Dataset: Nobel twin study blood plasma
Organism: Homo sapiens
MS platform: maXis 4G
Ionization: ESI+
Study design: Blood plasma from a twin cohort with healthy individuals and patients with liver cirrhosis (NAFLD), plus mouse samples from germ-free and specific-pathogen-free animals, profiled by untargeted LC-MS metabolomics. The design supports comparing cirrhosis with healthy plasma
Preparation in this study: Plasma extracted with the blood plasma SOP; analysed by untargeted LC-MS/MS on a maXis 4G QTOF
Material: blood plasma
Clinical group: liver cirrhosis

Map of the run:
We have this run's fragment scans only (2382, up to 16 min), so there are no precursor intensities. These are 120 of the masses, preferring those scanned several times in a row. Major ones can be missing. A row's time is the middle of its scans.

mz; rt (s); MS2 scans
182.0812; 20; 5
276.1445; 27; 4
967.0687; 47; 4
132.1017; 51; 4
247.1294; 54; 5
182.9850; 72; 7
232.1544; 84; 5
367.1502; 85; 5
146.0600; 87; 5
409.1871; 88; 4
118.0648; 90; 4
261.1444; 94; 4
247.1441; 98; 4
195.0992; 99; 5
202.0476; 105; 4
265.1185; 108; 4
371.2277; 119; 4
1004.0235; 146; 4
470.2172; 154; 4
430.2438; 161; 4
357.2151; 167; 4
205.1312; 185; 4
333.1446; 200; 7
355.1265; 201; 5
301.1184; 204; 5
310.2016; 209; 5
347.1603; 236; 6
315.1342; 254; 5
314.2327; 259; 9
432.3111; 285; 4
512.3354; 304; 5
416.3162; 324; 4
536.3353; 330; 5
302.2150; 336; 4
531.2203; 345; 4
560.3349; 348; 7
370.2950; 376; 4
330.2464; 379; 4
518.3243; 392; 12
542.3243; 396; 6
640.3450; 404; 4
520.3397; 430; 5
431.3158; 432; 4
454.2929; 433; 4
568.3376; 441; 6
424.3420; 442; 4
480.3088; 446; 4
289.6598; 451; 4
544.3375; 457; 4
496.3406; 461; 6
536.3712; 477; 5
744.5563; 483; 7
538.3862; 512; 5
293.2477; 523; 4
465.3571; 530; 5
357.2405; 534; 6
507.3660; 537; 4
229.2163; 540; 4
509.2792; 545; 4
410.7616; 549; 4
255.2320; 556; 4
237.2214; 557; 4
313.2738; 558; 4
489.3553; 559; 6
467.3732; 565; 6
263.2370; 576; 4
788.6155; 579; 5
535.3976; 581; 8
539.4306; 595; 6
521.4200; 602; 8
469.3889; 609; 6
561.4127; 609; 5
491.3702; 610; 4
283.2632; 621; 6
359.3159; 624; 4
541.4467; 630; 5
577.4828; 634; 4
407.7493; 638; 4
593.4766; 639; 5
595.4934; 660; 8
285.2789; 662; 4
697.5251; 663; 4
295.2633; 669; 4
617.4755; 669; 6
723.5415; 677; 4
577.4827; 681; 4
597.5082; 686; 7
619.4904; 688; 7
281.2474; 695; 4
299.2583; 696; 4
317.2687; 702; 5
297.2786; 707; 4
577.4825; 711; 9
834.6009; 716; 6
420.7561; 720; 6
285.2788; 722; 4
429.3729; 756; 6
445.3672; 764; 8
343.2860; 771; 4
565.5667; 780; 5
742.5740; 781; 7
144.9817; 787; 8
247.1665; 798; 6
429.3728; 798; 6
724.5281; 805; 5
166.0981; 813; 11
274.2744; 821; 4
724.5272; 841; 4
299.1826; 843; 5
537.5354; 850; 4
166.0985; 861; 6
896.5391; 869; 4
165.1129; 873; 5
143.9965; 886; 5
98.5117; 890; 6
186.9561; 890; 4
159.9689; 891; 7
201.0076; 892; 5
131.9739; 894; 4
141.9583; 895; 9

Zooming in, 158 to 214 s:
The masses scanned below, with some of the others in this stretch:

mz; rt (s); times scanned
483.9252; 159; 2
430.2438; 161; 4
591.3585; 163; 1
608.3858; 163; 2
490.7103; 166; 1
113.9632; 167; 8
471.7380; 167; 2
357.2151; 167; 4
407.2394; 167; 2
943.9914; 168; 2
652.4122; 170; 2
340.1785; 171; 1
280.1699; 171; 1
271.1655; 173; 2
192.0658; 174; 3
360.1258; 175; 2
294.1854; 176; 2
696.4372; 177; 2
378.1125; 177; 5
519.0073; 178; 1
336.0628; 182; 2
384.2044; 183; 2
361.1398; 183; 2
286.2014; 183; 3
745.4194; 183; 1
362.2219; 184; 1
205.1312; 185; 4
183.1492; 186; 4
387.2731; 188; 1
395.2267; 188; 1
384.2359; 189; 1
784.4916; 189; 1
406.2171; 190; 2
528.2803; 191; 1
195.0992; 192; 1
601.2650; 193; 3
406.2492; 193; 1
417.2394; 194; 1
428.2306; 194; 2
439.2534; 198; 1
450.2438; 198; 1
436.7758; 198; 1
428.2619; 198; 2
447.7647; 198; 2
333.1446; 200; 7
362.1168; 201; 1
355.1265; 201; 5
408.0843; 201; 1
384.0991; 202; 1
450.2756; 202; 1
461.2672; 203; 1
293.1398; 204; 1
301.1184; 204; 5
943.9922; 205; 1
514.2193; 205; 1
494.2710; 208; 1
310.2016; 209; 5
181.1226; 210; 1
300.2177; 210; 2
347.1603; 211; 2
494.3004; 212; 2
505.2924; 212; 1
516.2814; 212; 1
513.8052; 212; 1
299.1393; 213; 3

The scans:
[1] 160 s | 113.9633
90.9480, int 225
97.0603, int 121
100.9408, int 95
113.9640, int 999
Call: Probably not a sample metabolite as such: iron adduct ion, FeC2H4NO+. A better scan would help confirm this.

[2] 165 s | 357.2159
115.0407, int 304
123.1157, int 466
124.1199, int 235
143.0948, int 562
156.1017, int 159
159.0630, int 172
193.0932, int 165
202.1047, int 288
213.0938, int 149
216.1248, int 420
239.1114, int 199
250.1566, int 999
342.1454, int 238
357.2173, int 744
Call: By mass alone: 156.1017 C8H14NO2+.

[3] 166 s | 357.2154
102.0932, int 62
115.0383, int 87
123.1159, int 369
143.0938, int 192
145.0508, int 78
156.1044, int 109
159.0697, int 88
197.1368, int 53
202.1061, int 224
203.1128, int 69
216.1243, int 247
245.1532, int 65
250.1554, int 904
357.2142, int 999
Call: By mass alone: 145.0508 C7H5N4+, 115.0383 C5H7O3+.

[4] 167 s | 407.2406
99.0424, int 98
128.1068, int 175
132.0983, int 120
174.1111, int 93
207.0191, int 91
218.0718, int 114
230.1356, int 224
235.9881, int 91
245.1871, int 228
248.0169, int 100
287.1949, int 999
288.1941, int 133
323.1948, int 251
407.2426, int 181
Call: Losses from the precursor: C6H10O5 to 245.1871. By mass alone: 128.1068 C7H14NO+.

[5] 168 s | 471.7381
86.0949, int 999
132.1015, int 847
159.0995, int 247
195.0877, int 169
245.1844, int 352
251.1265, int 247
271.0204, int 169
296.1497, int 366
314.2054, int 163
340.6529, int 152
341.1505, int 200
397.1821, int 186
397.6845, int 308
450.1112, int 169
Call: By mass alone: 132.1015 C6H14NO2+.

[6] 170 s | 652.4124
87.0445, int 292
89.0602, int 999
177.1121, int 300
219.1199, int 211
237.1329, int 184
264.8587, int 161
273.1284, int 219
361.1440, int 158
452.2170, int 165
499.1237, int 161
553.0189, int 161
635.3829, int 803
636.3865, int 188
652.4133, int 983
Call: Tentatively HO-PEG14-OH, OCCOCCOCCOCCOCCOCCOCCOCCOCCOCCOCCOCCOCCOCCO (C28H58O15, [M+NH4]+).

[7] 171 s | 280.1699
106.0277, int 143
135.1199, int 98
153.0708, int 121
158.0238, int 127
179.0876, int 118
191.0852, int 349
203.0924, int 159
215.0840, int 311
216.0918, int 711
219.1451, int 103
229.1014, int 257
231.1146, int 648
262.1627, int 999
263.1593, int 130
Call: Composition C19H22NO+; not identified further.

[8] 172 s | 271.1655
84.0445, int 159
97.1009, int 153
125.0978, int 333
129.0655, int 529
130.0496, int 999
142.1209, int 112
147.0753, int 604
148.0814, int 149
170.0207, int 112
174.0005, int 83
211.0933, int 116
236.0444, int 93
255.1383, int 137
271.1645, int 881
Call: Composition C13H23N2O4+; not identified further. A better scan would help confirm this.
Annotated peaks:
- 84.0445 C4H6NO+ loss of C9H17NO3
- 97.1009 C7H13+ loss of C6H10N2O4
- 129.0655 C5H9N2O2+ loss of C8H14O2
- 130.0496 C5H8NO3+ loss of C8H15NO
- 147.0753 C5H11N2O3+ loss of C8H12O
- 271.1645 C13H23N2O4+ precursor

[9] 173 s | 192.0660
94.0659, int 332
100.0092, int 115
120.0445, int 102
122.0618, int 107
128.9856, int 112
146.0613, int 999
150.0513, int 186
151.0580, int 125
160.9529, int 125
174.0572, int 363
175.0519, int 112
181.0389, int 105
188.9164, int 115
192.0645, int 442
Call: Best ion formula, uncertain: C10H10NO3+.

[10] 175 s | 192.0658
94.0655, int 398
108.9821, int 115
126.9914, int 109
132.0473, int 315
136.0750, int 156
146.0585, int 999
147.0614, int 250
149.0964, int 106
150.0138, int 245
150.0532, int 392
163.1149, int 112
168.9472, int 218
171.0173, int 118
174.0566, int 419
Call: Best ion formula, uncertain: C10H10NO3+.

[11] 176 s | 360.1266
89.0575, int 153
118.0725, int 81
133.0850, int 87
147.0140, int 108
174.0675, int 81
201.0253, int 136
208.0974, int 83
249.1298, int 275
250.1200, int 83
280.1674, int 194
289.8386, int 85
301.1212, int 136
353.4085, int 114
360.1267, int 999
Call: Best ion formula, uncertain: C19H22NO4S+. A better scan would help confirm this.

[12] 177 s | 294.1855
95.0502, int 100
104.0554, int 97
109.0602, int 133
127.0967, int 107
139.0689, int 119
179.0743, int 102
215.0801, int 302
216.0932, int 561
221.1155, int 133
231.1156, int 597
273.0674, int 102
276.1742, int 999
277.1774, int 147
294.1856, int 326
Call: C20H24NO+; most likely C20H23NO as [M+H]+. No structure assigned.
Ranked candidates for C20H23NO [M+H]+:
- E-10-Hydroxyamitriptyline, CN(C)CCC=C1c2ccccc2CC(O)c2ccccc21 (0.46)
- CN(C)CCCC1(O)c2ccccc2C=Cc2ccccc21 (0.06)
- not listed (0.48)
Annotated peaks:
- 216.0932 C17H12+•
- 231.1156 C18H15+
- 276.1742 C20H22N+ loss of H2O
- 294.1856 C20H24NO+ precursor

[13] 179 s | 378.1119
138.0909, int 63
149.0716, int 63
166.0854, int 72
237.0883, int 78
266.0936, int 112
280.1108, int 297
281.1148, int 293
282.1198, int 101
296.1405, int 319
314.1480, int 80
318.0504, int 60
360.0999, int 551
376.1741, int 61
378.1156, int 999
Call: Losses from the precursor: H2O to 360.0999. By mass alone: 138.0909 C8H12NO+.

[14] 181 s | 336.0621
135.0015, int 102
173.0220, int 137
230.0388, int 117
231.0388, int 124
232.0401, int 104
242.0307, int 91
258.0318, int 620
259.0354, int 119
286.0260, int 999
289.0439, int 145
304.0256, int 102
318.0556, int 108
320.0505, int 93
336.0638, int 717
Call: C16H15ClNO5+; most likely C16H14ClNO5 as [M+H]+. No structure assigned. A better scan would help confirm this.
Ranked candidates for C16H14ClNO5 [M+H]+:
- COC(=O)c1c(C)nc(CO)c(C(=O)O)c1-c1ccccc1Cl (0.42)
- COC(=O)c1c(CO)nc(C)c(C(=O)O)c1-c1ccccc1Cl (in silico) (0.05)
- not listed (0.53)
Annotated peaks:
- 258.0318 C14H9ClNO2+ loss of C2H6O3
- 286.0260 C15H9ClNO3+
- 336.0638 C16H15ClNO5+ precursor

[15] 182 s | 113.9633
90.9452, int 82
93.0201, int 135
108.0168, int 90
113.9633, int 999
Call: Reads as inorganic or metal-containing ion. A better scan would help confirm this.

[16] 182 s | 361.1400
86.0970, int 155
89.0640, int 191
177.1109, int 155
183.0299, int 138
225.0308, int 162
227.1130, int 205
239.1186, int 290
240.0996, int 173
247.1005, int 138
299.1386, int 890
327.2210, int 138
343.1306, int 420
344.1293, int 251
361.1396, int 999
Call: Best ion formula, uncertain: C18H21N2O6+. A better scan would help confirm this.

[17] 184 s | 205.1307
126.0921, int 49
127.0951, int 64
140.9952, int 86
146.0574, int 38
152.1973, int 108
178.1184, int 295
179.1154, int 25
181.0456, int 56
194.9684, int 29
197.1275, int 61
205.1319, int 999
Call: Composition C10H18N2NaO+; not identified further. A better scan would help confirm this.

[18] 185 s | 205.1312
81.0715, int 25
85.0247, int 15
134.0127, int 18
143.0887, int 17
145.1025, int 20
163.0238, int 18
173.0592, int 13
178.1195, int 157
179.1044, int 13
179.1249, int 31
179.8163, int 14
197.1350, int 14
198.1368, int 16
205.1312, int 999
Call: Composition C10H18N2NaO+; not identified further. A better scan would help confirm this.
Annotated peaks:
- 178.1195 C9H17NNaO+ loss of HCN
- 205.1312 C10H18N2NaO+ precursor

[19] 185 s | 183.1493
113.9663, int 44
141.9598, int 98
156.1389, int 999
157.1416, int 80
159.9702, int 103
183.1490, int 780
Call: C10H19N2O+; most likely C10H18N2O as [M+H]+. No structure assigned. A better scan would help confirm this.
Annotated peaks:
- 156.1389 C9H18NO+ loss of HCN
- 183.1490 C10H19N2O+ precursor

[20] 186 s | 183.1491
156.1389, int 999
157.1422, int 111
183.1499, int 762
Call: C10H19N2O+; most likely C10H18N2O as [M+H]+. No structure assigned. A better scan would help confirm this.
Annotated peaks:
- 156.1389 C9H18NO+ loss of HCN
- 183.1499 C10H19N2O+ precursor

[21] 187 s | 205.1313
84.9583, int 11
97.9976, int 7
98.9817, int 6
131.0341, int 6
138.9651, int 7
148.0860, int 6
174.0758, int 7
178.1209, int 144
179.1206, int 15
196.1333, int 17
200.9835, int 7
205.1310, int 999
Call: Comes out with scan 19, and the two masses fit one molecule, C10H18N2O, as [M+H]+ there and [M+Na]+ here. That would make the ion C10H18N2NaO+.
Annotated peaks:
- 178.1209 C9H17NNaO+ loss of HCN
- 205.1310 C10H18N2NaO+ precursor

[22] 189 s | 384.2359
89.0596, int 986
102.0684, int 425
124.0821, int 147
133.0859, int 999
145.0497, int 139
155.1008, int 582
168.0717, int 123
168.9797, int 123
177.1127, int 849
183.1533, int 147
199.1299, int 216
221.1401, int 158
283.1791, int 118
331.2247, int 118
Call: By mass alone: 145.0497 C6H9O4+, 133.0859 C6H13O3+, 89.0596 C4H9O2+. Possible markers: 133.0859 (polyethylene glycol unit), 89.0596 (polyethylene glycol unit).

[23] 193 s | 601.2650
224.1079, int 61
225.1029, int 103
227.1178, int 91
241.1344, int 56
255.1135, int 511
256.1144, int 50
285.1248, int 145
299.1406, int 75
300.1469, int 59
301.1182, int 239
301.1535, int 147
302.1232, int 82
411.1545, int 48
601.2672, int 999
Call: C33H37N4O7+; most likely C33H36N4O7 as [M+H]+. No structure assigned.
Annotated peaks:
- 225.1029 C14H13N2O+
- 227.1178 C14H15N2O+
- 285.1248 C19H15N3+•
- 299.1406 C20H17N3+•
- 300.1469 C17H20N2O3+•
- 301.1182 C16H17N2O4+
- 301.1535 C17H21N2O3+
- 411.1545 C22H23N2O6+ loss of C11H14N2O
- 601.2672 C33H37N4O7+ precursor

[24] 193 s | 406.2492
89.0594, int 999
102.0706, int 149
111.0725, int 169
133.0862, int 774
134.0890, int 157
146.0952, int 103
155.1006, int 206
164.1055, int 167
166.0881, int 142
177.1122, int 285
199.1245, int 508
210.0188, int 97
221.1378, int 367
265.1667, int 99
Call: By mass alone: 133.0862 C6H13O3+, 89.0594 C4H9O2+. Possible markers: 133.0862 (polyethylene glycol unit), 89.0594 (polyethylene glycol unit).

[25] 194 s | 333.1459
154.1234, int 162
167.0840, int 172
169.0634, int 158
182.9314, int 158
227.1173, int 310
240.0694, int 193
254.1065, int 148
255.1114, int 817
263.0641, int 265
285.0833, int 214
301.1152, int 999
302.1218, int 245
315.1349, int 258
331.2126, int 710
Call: Best ion formula, uncertain: C17H21N2O5+. A better scan would help confirm this. Some main peaks are unassigned, so the spectrum may be mixed.

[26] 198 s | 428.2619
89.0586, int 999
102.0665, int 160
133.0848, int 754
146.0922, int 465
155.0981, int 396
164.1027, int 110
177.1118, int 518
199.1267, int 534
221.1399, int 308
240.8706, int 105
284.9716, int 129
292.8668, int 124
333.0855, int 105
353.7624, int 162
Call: By mass alone: 146.0922 C5H12N3O2+, 102.0665 C3H8N3O+.

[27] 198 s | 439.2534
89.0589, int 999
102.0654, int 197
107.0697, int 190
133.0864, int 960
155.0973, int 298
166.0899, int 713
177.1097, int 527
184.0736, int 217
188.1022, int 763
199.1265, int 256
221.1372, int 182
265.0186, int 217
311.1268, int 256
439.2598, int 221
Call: By mass alone: 107.0697 C4H11O3+.

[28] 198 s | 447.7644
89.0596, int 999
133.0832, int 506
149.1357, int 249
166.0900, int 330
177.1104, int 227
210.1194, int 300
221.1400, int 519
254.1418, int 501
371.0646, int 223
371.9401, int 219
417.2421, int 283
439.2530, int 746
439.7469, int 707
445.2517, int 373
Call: By mass alone: 89.0596 C4H9O2+. Possible markers: 89.0596 (polyethylene glycol unit).

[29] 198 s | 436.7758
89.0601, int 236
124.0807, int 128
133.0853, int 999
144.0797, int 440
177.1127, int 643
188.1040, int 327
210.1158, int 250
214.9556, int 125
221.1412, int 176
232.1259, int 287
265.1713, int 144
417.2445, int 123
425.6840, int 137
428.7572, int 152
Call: By mass alone: 133.0853 C6H13O3+, 89.0601 C4H9O2+. Possible markers: 133.0853 (polyethylene glycol unit), 89.0601 (polyethylene glycol unit).

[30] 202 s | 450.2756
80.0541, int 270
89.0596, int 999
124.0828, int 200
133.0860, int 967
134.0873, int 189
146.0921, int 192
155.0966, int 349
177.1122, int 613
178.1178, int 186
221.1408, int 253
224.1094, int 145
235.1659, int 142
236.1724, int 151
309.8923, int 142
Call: By mass alone: 146.0921 C5H12N3O2+, 133.0860 C6H13O3+, 89.0596 C4H9O2+. Possible markers: 133.0860 (polyethylene glycol unit), 89.0596 (polyethylene glycol unit).

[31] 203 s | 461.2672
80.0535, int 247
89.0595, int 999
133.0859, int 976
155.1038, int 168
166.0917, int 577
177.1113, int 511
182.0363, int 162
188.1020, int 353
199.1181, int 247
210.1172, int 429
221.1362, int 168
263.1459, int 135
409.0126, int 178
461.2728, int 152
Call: By mass alone: 133.0859 C6H13O3+, 89.0595 C4H9O2+. Possible markers: 133.0859 (polyethylene glycol unit), 89.0595 (polyethylene glycol unit).

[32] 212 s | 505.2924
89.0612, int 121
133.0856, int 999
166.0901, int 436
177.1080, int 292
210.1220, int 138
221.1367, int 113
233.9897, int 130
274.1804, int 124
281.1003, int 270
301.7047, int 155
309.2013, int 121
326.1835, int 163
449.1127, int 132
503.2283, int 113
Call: By mass alone: 133.0856 C6H13O3+. Possible markers: 133.0856 (polyethylene glycol unit).

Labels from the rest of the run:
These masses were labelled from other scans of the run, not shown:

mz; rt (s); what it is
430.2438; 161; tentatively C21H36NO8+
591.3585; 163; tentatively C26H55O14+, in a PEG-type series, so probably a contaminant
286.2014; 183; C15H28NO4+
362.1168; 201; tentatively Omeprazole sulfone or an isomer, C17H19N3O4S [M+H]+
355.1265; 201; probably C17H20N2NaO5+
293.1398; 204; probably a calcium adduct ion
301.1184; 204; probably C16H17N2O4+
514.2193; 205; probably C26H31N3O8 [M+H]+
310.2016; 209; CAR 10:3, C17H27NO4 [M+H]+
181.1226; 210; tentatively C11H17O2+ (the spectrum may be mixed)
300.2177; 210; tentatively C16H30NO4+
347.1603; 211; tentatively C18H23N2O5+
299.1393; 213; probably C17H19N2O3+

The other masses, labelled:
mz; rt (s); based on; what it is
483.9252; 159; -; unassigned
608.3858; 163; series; probably an ethoxylated polymer, one of a series 44.026 Da apart in neutral mass
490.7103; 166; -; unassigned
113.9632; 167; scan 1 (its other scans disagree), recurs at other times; probably an iron adduct ion (perhaps background, or a peak's tail)
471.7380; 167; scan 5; unassigned
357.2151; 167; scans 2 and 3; unassigned
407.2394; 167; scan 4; unassigned
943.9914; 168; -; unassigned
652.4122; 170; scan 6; tentatively HO-PEG14-OH, C28H58O15 [M+NH4]+, usually a lab contaminant
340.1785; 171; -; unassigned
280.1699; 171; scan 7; probably C19H22NO+
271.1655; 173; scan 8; probably C13H23N2O4+
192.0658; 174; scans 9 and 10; tentatively C10H10NO3+
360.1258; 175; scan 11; tentatively C19H22NO4S+
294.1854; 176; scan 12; probably C20H23NO [M+H]+
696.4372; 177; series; probably an ethoxylated polymer, one of a series 44.026 Da apart in neutral mass
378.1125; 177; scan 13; unassigned
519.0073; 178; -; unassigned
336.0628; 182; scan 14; probably C16H14ClNO5 [M+H]+
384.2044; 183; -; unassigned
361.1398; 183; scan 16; tentatively C18H21N2O6+
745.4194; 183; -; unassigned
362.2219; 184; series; probably an ethoxylated polymer, one of a series 44.026 Da apart in neutral mass
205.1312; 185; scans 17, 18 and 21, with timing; probably [M+Na]+ of the molecule that gives 183.1492 (C10H18N2O)
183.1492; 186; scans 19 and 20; probably C10H18N2O [M+H]+
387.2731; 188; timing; probably [2M+Na]+ of the molecule that gives 183.1492 (C10H18N2O)
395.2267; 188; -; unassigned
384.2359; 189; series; probably an ethoxylated polymer, one of a series 44.026 Da apart in neutral mass
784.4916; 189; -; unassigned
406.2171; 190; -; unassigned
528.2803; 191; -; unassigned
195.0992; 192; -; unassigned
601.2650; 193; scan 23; probably C33H36N4O7 [M+H]+
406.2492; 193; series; probably an ethoxylated polymer, one of a series 44.026 Da apart in neutral mass
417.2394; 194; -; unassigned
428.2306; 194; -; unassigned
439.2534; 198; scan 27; unassigned
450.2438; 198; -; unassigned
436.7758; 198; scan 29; unassigned
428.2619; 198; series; probably an ethoxylated polymer, one of a series 44.026 Da apart in neutral mass
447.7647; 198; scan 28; unassigned
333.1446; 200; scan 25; tentatively C17H21N2O5+ (the spectrum may be mixed)
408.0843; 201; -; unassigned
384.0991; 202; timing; probably [M+Na]+ of the molecule that gives 362.1168 (tentatively Omeprazole sulfone or an isomer)
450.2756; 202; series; probably an ethoxylated polymer, one of a series 44.026 Da apart in neutral mass
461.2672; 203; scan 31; unassigned
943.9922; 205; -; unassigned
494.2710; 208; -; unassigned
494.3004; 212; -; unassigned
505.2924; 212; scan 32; unassigned
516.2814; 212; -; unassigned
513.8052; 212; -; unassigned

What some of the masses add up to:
- At 186 s, 3 masses probably come from one molecule, C10H18N2O: 183.1492 [M+H]+, 205.1312 [M+Na]+ and 387.2731 [2M+Na]+.
- At 201 s, 2 masses probably come from one molecule, tentatively Omeprazole sulfone or an isomer (C17H19N3O4S): 362.1168 [M+H]+ and 384.0991 [M+Na]+.